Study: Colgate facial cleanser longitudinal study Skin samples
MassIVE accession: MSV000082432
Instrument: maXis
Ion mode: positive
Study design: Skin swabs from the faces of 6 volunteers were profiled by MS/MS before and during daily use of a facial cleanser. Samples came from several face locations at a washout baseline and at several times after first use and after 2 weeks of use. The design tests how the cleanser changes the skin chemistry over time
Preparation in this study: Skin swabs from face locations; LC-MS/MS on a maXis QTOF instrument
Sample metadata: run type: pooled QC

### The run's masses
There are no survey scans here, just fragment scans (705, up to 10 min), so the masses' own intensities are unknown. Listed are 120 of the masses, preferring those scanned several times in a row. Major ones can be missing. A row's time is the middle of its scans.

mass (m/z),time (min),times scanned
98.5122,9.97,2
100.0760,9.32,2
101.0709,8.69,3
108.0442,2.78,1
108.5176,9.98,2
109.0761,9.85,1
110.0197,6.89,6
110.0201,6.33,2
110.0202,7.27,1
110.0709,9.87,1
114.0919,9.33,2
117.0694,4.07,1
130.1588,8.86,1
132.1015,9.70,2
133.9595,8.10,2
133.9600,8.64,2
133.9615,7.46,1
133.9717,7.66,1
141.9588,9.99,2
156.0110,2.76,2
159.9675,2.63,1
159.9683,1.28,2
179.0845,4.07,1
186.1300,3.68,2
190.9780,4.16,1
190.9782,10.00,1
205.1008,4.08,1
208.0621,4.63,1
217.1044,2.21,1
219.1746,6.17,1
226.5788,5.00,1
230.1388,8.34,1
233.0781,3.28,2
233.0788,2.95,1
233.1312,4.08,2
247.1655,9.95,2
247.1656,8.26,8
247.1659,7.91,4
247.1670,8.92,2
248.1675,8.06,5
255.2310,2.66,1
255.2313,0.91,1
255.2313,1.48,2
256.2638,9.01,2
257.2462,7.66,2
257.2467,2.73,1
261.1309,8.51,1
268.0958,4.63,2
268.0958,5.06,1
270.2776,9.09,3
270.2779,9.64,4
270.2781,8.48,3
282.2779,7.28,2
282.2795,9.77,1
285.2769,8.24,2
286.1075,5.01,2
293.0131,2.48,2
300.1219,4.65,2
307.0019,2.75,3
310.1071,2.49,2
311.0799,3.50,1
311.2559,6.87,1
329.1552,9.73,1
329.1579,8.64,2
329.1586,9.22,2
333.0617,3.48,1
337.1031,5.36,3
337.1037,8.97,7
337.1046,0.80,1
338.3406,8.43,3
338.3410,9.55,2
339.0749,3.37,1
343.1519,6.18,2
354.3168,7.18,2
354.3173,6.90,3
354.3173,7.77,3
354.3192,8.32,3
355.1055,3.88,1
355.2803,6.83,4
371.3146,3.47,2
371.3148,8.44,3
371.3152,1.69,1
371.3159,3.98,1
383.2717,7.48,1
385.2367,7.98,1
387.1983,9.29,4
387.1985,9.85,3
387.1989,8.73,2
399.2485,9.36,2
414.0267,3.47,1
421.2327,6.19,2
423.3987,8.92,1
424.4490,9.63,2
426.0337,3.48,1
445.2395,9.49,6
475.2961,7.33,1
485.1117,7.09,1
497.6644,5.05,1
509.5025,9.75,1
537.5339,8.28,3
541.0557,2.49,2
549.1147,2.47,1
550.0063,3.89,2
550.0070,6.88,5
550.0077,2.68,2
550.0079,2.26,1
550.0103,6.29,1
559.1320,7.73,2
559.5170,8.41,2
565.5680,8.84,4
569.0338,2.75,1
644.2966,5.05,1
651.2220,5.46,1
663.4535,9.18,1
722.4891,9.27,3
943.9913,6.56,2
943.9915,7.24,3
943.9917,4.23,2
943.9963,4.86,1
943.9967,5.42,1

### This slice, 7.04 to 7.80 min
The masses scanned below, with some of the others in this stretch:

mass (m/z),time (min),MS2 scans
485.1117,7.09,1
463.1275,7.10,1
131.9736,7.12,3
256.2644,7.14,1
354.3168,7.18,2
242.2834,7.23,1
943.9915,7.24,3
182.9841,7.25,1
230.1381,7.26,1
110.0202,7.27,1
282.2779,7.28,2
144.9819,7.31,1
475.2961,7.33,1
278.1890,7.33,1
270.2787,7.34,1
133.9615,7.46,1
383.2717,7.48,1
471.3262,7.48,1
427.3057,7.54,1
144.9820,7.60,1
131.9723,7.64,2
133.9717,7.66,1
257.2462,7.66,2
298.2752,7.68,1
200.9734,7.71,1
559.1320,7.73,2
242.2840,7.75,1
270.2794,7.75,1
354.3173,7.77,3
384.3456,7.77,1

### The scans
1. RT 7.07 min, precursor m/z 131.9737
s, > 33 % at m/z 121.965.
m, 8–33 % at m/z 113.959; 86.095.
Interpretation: Likely iron adduct ion: FeC2H6NO2+. A better scan would help confirm this. Confidence 0.92.

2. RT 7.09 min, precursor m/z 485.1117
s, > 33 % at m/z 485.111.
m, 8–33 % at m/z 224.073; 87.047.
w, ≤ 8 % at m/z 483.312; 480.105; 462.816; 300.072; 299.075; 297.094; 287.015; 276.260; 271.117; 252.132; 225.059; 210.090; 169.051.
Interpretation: Tentative composition C23H21F3N2NaO3S+. Another ion of the same compound would help confirm this. Confidence 0.74.

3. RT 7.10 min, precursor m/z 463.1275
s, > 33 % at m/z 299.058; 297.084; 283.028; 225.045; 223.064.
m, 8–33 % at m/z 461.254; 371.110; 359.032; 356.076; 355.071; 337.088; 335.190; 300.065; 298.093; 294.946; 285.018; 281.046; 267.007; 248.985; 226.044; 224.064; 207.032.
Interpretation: Reads as siloxane background ion. Confidence 0.75.

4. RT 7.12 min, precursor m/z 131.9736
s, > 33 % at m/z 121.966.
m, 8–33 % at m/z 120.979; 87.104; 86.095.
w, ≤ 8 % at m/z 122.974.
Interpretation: Likely iron adduct ion: FeC2H6NO2+. A better scan would help confirm this. Confidence 0.93.

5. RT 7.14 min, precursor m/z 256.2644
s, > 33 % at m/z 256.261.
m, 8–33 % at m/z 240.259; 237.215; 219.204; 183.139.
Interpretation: Tentative composition C16H34NO+.

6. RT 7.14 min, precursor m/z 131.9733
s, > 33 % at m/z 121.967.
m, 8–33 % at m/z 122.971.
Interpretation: Likely iron adduct ion: FeC2H6NO2+. A better scan would help confirm this. Confidence 0.95.

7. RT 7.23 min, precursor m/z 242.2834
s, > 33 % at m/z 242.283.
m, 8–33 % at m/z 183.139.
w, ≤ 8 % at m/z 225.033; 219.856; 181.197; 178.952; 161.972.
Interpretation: Tentative composition C16H36N+.

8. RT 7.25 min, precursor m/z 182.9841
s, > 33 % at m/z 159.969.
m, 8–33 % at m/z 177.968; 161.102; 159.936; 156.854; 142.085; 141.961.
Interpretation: Reads as inorganic or metal-containing ion. Confidence 0.80.

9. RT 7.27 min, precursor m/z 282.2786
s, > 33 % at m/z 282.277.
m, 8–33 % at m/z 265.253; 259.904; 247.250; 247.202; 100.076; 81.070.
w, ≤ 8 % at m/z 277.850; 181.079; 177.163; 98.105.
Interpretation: Composition C18H36NO+; not identified further.

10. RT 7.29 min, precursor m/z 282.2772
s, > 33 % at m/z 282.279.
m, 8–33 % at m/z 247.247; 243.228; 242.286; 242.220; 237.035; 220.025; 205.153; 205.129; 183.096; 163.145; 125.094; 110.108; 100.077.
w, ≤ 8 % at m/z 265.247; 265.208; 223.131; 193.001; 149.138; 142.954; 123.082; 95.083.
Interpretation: Composition C18H36NO+; not identified further. A better scan would help confirm this.

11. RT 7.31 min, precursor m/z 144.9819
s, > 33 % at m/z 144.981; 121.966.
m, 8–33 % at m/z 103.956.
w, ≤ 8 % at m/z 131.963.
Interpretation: Likely iron adduct ion: FeC3H7NO2+. Confidence 0.95.

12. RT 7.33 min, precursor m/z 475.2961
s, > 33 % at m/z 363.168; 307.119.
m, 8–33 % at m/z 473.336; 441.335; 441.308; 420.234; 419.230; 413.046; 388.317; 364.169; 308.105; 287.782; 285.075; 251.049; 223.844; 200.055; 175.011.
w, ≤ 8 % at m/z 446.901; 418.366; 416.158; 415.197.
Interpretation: C28H44O4P+; most likely C28H43O4P as [M+H]+. No structure assigned. Some main peaks are unassigned, so the spectrum may be mixed.

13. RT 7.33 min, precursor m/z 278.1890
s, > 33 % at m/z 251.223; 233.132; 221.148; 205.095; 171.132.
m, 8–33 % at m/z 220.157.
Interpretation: Tentative composition C20H24N+.

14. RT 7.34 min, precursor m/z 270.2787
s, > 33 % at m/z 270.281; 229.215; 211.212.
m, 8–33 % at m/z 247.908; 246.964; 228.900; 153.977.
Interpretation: Tentative composition C17H36NO+. A better scan would help confirm this.

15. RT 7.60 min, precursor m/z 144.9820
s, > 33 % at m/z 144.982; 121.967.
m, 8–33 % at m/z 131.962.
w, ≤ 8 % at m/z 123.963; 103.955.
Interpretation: Reads as inorganic or metal-containing ion. Confidence 0.80.

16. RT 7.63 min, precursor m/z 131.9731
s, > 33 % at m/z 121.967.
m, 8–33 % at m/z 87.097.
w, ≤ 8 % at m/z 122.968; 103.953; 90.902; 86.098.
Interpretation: Reads as inorganic or metal-containing ion. Confidence 0.80.

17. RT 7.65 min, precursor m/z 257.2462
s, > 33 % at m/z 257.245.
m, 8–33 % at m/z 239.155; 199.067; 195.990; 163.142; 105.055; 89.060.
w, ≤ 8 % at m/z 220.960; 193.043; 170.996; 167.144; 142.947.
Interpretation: C16H33O2+; most likely C16H32O2 as [M+H]+. No structure assigned.

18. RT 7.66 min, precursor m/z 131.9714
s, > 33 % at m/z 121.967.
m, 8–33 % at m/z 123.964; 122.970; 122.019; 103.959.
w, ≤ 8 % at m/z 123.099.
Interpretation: Reads as inorganic or metal-containing ion. Confidence 0.80.

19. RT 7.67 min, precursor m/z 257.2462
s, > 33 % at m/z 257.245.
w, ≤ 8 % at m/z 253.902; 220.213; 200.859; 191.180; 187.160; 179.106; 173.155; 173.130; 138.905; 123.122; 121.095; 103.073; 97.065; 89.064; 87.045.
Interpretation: Composition C16H33O2+; not identified further. A better scan would help confirm this.

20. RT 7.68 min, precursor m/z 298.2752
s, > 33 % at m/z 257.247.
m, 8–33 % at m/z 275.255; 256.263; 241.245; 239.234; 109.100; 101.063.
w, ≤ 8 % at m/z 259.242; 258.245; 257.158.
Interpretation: Composition C18H36NO2+; not identified further. A better scan would help confirm this. Confidence 0.93.
Peak assignments: m/z 109.100 C8H13+; m/z 256.263 C16H34NO+ (C2H2O lost); m/z 257.247 C16H33O2+ (C2H3N lost)

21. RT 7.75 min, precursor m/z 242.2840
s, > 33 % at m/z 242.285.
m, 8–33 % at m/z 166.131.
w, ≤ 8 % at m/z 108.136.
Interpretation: Composition C16H36N+; not identified further. A better scan would help confirm this.

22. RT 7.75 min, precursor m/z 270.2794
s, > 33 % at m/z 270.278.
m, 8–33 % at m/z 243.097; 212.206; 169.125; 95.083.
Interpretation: Tentative composition C17H36NO+.

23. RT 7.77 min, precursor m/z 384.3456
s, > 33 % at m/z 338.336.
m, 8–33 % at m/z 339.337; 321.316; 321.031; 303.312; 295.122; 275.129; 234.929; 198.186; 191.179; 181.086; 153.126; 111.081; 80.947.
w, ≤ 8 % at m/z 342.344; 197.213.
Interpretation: Tentative composition C23H46NO3+.

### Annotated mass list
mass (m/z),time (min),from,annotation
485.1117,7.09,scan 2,tentatively C23H21F3N2NaO3S+
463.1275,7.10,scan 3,probably a siloxane background ion
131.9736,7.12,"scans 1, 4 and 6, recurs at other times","probably an iron adduct ion (perhaps background, or a peak's tail)"
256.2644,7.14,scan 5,tentatively C16H34NO+
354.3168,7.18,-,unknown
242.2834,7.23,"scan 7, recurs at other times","tentatively C16H36N+ (perhaps background, or a peak's tail)"
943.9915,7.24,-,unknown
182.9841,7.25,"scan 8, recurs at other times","probably an inorganic or metal-containing ion (perhaps background, or a peak's tail)"
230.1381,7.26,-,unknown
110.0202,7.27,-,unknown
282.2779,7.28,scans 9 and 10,probably C18H36NO+
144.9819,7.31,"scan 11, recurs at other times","probably an iron adduct ion (perhaps background, or a peak's tail)"
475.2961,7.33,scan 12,probably C28H43O4P [M+H]+ (the spectrum may be mixed)
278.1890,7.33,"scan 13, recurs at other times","tentatively C20H24N+ (perhaps background, or a peak's tail)"
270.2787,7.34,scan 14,tentatively C17H36NO+
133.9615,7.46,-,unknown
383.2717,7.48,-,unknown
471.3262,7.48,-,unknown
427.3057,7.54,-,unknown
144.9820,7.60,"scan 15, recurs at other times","probably an inorganic or metal-containing ion (perhaps background, or a peak's tail)"
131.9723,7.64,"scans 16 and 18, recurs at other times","probably an inorganic or metal-containing ion (perhaps background, or a peak's tail)"
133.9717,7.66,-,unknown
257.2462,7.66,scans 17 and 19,probably C16H32O2 [M+H]+
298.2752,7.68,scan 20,probably C18H36NO2+
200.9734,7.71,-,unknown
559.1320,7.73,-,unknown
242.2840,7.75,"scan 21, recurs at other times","probably C16H36N+ (perhaps background, or a peak's tail)"
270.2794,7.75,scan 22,tentatively C17H36NO+
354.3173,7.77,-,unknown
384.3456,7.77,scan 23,tentatively C23H46NO3+